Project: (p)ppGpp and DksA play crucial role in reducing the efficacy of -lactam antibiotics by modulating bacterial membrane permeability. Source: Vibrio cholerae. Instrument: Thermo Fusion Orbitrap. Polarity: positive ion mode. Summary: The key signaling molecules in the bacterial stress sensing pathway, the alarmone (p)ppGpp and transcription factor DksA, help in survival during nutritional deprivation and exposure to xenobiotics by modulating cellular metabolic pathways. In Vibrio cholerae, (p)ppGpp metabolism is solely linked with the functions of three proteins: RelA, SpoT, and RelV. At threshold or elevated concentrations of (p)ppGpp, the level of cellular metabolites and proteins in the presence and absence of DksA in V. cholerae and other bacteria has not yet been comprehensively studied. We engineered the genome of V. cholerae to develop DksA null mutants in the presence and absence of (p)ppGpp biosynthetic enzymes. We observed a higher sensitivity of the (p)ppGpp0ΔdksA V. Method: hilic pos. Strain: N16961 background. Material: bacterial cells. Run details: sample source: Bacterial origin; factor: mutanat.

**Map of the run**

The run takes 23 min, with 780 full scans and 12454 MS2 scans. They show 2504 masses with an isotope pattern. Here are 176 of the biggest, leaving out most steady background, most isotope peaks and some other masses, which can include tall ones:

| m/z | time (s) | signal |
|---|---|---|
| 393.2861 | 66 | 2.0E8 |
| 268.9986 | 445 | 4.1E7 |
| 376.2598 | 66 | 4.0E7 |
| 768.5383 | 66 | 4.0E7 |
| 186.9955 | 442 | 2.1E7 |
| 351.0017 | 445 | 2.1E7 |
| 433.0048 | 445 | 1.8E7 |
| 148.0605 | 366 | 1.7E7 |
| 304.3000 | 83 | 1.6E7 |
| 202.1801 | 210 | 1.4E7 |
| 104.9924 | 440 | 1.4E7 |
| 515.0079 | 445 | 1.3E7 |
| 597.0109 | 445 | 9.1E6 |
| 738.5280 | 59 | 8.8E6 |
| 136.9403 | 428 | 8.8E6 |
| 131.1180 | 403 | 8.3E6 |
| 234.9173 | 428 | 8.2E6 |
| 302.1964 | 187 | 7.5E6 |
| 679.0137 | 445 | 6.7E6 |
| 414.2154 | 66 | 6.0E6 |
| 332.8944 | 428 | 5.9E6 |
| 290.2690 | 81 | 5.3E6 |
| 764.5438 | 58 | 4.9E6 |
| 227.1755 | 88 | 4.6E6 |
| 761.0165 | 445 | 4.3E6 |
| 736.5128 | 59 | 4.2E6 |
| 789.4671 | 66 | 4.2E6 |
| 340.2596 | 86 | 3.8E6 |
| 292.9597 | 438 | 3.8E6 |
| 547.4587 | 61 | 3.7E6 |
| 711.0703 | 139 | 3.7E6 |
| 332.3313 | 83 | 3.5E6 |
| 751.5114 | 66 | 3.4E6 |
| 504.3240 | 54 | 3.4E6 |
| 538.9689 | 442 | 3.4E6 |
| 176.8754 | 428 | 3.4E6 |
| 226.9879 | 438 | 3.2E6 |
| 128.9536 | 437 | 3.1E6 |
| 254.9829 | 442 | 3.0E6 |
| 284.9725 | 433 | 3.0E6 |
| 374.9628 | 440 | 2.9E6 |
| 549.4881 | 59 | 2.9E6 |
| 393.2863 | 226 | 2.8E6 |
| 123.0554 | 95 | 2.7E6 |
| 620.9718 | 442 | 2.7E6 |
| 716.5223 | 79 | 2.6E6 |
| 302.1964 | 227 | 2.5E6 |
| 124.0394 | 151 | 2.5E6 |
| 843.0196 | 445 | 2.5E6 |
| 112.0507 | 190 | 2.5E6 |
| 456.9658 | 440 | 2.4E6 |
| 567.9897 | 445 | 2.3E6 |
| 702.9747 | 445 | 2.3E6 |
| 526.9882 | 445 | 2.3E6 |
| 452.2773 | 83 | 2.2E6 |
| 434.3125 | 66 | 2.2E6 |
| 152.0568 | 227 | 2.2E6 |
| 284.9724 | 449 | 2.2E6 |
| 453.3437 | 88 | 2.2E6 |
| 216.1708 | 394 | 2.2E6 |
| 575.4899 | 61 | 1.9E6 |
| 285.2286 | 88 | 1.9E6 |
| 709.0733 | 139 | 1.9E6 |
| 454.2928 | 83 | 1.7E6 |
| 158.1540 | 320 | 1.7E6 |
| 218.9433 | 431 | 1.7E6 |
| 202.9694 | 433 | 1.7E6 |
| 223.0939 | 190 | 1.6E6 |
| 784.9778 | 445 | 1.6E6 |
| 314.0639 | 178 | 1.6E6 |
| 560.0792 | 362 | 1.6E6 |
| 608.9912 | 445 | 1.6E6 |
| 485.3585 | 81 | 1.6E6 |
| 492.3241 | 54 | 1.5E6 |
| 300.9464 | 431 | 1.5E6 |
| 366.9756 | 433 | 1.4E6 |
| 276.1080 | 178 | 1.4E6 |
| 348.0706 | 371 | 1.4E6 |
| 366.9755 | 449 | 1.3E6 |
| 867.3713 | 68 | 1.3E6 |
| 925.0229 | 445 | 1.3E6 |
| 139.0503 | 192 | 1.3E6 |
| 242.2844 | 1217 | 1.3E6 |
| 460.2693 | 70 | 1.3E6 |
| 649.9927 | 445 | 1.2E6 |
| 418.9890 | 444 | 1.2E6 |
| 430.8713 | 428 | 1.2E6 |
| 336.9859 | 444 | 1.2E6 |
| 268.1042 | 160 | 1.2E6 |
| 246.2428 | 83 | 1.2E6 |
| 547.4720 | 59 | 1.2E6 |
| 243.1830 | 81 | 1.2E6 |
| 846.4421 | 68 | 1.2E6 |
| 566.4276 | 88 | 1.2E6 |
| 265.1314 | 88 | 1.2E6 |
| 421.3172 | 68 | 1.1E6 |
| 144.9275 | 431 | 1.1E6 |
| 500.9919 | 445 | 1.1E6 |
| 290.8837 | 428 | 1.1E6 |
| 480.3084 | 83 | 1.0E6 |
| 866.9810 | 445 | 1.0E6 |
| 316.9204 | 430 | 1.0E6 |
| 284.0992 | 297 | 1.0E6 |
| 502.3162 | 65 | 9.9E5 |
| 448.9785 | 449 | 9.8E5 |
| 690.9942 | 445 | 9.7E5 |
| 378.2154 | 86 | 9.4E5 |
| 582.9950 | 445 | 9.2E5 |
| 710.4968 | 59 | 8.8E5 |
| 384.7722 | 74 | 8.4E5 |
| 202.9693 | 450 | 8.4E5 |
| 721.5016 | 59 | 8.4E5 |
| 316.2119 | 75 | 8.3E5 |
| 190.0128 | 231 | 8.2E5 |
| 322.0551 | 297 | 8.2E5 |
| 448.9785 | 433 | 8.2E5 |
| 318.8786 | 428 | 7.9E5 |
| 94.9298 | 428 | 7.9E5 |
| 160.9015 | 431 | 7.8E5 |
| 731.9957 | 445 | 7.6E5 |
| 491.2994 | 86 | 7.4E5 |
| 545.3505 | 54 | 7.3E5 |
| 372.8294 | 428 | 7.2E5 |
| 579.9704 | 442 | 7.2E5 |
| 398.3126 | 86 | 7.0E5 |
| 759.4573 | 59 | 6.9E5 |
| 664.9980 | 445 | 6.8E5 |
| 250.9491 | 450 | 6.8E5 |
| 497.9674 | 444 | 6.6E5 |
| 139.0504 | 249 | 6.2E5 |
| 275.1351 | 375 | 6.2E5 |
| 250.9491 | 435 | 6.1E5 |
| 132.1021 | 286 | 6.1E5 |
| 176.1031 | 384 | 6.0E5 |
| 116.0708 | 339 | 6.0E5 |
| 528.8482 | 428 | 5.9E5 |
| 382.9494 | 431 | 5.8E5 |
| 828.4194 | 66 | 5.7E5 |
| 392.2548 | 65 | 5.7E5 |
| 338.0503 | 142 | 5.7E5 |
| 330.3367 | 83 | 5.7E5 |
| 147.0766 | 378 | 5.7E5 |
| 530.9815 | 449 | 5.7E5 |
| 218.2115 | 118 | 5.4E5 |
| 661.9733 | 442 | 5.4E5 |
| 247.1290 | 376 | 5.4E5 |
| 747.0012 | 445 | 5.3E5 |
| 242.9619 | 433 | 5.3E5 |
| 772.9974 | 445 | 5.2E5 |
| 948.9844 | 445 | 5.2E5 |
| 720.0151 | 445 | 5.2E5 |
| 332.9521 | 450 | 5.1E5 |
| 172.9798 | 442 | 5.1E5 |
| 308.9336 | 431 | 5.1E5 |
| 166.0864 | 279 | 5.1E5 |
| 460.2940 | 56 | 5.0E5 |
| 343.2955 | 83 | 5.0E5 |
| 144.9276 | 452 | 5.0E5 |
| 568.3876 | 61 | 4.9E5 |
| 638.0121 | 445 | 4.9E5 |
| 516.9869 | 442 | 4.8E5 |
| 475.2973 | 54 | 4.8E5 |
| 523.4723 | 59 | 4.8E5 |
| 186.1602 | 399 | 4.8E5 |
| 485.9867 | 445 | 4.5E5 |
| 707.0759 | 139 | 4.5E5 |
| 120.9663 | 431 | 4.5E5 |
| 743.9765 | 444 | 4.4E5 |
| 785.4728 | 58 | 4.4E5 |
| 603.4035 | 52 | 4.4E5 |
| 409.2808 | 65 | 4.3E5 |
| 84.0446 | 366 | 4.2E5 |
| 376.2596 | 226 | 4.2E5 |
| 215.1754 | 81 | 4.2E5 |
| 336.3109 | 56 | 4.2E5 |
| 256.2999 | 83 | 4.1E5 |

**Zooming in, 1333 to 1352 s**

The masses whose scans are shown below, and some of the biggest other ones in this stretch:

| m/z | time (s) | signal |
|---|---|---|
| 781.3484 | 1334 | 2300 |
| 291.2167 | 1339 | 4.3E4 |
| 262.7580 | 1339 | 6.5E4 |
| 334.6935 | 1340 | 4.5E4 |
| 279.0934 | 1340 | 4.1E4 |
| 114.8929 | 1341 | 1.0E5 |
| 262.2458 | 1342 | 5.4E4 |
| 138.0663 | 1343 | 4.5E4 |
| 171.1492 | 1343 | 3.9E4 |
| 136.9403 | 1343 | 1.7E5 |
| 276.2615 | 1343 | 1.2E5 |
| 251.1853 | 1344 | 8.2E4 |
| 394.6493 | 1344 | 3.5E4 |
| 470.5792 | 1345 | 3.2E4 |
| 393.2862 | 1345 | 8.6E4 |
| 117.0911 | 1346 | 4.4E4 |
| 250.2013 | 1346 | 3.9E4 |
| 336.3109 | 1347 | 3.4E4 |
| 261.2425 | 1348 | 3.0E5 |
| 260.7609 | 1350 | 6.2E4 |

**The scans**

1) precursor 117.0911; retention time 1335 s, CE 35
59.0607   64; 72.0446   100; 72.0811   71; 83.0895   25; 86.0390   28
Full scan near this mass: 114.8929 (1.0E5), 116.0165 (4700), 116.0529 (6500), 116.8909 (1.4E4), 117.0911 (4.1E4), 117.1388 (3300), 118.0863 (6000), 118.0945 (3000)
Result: C6H13O2+; most likely C6H12O2 as [M+H]+. No structure assigned. Much of the strong signal is not assigned to this ion.

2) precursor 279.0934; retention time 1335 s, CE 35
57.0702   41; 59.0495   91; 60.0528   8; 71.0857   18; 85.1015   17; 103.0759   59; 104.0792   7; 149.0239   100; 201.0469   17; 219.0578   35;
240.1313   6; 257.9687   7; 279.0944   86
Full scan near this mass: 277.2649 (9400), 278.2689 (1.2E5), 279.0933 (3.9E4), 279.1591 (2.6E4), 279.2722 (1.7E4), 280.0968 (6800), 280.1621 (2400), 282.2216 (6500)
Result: Ion formula probably C18H16OP+. The spectrum may be mixed.

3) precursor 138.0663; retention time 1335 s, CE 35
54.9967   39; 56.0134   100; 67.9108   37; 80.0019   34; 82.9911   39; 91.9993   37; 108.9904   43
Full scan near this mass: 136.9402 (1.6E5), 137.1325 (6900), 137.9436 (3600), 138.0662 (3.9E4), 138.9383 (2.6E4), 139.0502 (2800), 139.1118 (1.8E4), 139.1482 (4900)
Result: C6H8N3O+; most likely C6H7N3O as [M+H]+. No structure assigned.

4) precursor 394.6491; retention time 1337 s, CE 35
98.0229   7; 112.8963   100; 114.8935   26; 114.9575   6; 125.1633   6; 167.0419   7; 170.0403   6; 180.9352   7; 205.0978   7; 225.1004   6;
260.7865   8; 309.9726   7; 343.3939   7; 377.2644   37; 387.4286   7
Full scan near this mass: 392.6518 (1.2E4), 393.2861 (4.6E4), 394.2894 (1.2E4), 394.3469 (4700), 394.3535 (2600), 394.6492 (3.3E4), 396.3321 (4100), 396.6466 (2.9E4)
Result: Reads as inorganic or metal-containing ion. A better scan would help confirm this. Confidence 0.78.

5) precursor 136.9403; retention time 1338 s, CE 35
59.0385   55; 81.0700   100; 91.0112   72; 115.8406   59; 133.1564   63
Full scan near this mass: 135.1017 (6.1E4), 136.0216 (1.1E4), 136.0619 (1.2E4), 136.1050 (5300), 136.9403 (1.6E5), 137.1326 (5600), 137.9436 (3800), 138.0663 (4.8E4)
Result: Reads as inorganic or metal-containing ion. A better scan would help confirm this. Confidence 0.78.

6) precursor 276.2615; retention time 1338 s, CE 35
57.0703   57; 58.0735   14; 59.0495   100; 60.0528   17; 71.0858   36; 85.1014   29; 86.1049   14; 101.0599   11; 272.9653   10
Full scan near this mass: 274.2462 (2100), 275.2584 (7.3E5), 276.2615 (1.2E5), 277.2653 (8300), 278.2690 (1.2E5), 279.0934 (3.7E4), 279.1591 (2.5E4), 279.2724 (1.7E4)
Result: C16H35O3+; most likely C16H34O3 as [M+H]+. No structure assigned. What was isolated is the M+1 isotope of that ion. Confidence 0.91.

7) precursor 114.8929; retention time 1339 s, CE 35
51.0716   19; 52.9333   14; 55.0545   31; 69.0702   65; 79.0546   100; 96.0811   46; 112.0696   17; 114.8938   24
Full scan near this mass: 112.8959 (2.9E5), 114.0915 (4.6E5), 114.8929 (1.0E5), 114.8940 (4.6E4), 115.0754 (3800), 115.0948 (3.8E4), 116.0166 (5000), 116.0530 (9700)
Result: No confident formula. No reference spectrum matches.

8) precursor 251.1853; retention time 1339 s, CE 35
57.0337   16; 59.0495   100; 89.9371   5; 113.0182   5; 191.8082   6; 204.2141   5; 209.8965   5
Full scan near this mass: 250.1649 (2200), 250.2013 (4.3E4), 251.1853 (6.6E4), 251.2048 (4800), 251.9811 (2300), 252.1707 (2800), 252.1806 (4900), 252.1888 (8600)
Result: [M+H]+ of C12H26O5; best candidate, uncertain: Tetrapropylene glycol, CC(O)COC(C)COC(C)COC(C)CO. Confidence 0.65. Class: Organooxygen compounds.
Chance of each structure for C12H26O5 [M+H]+: 0.65 Tetrapropylene glycol, CC(O)COC(C)COC(C)COC(C)CO; 0.05 CC(O)COC(C)COCC(C)OCC(C)O; 0.30 not listed
Fragment ions: m/z 57.0337 C3H5O+; m/z 59.0495 C3H7O+

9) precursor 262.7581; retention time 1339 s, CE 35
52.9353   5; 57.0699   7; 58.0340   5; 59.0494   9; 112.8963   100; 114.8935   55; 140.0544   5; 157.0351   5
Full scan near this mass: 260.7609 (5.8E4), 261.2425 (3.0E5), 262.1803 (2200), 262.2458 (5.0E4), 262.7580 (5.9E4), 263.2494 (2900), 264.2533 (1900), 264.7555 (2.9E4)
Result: Reads as inorganic or metal-containing ion. A better scan would help confirm this. Confidence 0.78.

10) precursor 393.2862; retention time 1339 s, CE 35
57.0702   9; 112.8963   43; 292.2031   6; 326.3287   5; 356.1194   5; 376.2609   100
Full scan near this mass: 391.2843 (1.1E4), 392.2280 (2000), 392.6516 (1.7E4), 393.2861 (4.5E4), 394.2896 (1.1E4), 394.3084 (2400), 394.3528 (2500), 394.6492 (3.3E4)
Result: Tentatively CC(C)(C)C(=O)Nc1cc(NC(=O)C(C)(C)C)cc(NC(=O)C(C)(C)C)c1 or a related isomer (C21H33N3O3, [M+NH4]+). Confidence 0.51. Class: Benzene and substituted derivatives.
Chance of each structure for C21H33N3O3 [M+NH4]+: 0.42 CC(C)(C)C(=O)Nc1cc(NC(=O)C(C)(C)C)cc(NC(=O)C(C)(C)C)c1; 0.58 not listed
Fragment ions: m/z 57.0702 C4H9+; m/z 292.2031 C16H26N3O2+; m/z 376.2609 C21H34N3O3+

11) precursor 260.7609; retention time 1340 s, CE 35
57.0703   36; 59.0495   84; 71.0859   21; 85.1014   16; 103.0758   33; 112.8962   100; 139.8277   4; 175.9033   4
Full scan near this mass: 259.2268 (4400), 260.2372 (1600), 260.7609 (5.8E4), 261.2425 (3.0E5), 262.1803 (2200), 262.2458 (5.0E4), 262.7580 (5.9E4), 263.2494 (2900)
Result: No confident formula. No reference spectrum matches. The spectrum may be mixed.

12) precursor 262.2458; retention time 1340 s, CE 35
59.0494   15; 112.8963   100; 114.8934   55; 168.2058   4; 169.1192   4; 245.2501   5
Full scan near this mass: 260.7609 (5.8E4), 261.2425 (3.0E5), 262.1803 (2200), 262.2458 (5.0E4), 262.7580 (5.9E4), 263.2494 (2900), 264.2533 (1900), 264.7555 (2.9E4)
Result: Composition C15H33O3+; not identified further. What was isolated is the M+1 isotope of that ion. The spectrum may be mixed.

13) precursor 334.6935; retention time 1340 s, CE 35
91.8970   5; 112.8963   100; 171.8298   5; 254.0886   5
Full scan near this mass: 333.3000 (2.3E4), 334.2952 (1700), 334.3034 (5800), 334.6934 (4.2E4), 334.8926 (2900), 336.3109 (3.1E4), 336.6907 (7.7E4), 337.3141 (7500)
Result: Reads as inorganic or metal-containing ion. Confidence 0.65.

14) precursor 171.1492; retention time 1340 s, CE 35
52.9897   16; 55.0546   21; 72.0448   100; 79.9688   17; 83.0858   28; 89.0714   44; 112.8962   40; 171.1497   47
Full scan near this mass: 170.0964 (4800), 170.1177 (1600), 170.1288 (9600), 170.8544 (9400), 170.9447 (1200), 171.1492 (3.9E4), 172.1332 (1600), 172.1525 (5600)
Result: [M+H]+ of C9H18N2O; best candidate, uncertain: 3-Cyclohexyl-1,1-dimethylurea, CN(C)C(=O)NC1CCCCC1. Confidence 0.59.
Chance of each structure for C9H18N2O [M+H]+: 0.59 3-Cyclohexyl-1,1-dimethylurea, CN(C)C(=O)NC1CCCCC1; 0.05 N,N,4,4,6-pentamethyl-5,6-dihydro-1,3-oxazin-2-amine, CC1CC(C)(C)N=C(N(C)C)O1; 0.36 not listed
Fragment ions: m/z 55.0546 C4H7+; m/z 72.0448 C3H6NO+; m/z 83.0858 C6H11+; m/z 89.0714 C3H9N2O+; m/z 171.1497 C9H19N2O+ (precursor)

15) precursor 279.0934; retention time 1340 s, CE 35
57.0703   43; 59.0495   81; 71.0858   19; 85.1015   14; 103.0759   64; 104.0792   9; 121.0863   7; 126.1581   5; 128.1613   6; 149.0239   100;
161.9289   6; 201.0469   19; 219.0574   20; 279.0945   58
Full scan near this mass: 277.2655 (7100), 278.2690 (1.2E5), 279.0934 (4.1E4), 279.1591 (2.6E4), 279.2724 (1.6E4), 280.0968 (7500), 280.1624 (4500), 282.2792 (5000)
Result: Ion formula probably C18H16OP+. The spectrum may be mixed.

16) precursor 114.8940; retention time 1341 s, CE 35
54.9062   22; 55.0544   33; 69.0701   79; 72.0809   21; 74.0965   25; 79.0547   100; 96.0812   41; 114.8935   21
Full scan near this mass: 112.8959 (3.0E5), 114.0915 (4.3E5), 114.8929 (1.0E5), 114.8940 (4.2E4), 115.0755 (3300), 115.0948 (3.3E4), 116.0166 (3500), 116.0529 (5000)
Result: No confident formula. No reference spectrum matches.

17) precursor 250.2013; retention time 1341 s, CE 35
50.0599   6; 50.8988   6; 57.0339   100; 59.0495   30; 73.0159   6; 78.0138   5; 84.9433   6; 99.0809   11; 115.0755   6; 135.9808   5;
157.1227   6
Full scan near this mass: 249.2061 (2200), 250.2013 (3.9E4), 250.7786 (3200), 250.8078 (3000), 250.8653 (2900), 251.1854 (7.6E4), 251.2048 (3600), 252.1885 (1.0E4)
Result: Ion formula probably C12H28NO4+. Confidence 0.67.
Chance of each structure for C12H24O4 [M+NH4]+: 0.31 C=CCOCC(C)OCC(C)OCC(C)O; 0.05 2-[2-(2-prop-2-enoxypropoxy)propoxy]propan-1-ol, C=CCOC(C)COC(C)COC(C)CO; 0.64 not listed
Fragment ions: m/z 57.0339 C3H5O+; m/z 59.0495 C3H7O+; m/z 99.0809 C6H11O+; m/z 115.0755 C6H11O2+; m/z 157.1227 C9H17O2+

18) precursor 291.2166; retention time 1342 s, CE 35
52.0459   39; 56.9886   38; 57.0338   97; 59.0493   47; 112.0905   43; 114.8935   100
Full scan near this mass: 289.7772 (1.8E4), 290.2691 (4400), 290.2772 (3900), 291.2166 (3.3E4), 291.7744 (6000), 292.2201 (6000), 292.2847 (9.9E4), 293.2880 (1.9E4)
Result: Ion formula probably C15H31O5+. A better scan would help confirm this. Much of the strong signal is not assigned to this ion.

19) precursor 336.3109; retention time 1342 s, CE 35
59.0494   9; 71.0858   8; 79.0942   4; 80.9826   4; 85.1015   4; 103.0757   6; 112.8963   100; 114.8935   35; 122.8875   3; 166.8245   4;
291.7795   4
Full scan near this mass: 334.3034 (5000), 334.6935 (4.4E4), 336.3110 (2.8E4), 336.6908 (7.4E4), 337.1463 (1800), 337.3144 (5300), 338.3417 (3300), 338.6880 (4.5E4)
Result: No confident formula. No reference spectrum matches. The spectrum may be mixed.

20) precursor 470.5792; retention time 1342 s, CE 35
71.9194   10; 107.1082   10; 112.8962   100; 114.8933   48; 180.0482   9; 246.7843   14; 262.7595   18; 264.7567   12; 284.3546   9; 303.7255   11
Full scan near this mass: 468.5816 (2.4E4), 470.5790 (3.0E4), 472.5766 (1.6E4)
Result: Reads as inorganic or metal-containing ion. Confidence 0.80.

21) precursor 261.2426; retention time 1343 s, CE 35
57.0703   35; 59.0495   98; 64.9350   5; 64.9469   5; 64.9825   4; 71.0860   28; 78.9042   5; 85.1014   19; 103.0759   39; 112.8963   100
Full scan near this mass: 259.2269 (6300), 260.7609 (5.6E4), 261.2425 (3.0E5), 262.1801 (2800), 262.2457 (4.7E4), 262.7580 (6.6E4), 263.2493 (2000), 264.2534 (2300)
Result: C15H33O3+; most likely C15H32O3 as [M+H]+. No structure assigned. Confidence 0.96. Class: Organooxygen compounds.
Chance of each structure for C15H32O3 [M+H]+: 0.45 1-[2-(2-methoxyethoxy)ethoxy]decane, CCCCCCCCCCOCCOCCOC; 0.55 not listed
Fragment ions: m/z 57.0703 C4H9+; m/z 59.0495 C3H7O+; m/z 71.0860 C5H11+; m/z 85.1014 C6H13+; m/z 103.0759 C5H11O2+

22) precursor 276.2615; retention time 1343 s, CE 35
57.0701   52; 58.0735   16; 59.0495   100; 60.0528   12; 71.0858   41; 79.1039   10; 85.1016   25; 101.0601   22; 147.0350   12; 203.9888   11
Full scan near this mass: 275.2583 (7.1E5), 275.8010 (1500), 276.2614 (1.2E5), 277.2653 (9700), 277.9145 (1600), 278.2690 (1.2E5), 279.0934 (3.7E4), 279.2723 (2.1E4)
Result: C16H35O3+; most likely C16H34O3 as [M+H]+. No structure assigned. What was isolated is the M+1 isotope of that ion. Confidence 0.90.

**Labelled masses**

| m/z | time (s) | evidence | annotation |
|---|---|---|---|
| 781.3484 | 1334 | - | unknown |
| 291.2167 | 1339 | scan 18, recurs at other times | tentatively C15H31O5+ (the spectrum may be mixed) (perhaps background, or a peak's tail) |
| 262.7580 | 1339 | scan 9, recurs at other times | probably an inorganic or metal-containing ion (perhaps background, or a peak's tail) |
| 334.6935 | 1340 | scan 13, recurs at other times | probably an inorganic or metal-containing ion (perhaps background, or a peak's tail) |
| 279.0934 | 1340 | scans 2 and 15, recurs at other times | tentatively C18H16OP+ (the spectrum may be mixed) (perhaps background, or a peak's tail) |
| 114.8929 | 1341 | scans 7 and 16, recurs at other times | unknown (perhaps background, or a peak's tail) |
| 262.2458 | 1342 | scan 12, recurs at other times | perhaps an isotope peak of C15H33O3+ (perhaps background, or a peak's tail) |
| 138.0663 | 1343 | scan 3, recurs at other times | probably C6H7N3O [M+H]+ (perhaps background, or a peak's tail) |
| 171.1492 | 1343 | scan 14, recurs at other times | tentatively 3-Cyclohexyl-1,1-dimethylurea, C9H18N2O [M+H]+ (perhaps background, or a peak's tail) |
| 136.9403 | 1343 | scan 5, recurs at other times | probably an inorganic or metal-containing ion (perhaps background, or a peak's tail) |
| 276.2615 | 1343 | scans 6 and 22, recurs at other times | perhaps an isotope peak of C16H35O3+ (perhaps background, or a peak's tail) |
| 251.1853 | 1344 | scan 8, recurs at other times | tentatively Tetrapropylene glycol, C12H26O5 [M+H]+, usually a lab contaminant (perhaps background, or a peak's tail) |
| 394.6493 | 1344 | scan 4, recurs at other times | probably an inorganic or metal-containing ion (perhaps background, or a peak's tail) |
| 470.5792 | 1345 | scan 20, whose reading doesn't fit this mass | unknown |
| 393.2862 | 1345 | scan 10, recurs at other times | tentatively CC(C)(C)C(=O)Nc1cc(NC(=O)C(C)(C)C)cc(NC(=O)C(C)(C)C)c1 or an isomer, C21H33N3O3 [M+NH4]+, usually a lab contaminant (perhaps background, or a peak's tail) |
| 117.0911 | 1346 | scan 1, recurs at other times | probably C6H12O2 [M+H]+ (the spectrum may be mixed) (perhaps background, or a peak's tail) |
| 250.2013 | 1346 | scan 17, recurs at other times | tentatively C12H28NO4+ (perhaps background, or a peak's tail) |
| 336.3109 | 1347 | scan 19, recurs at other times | unknown (perhaps background, or a peak's tail) |
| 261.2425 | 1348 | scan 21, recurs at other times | probably C15H32O3 [M+H]+ (perhaps background, or a peak's tail) |
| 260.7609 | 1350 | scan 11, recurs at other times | unknown (perhaps background, or a peak's tail) |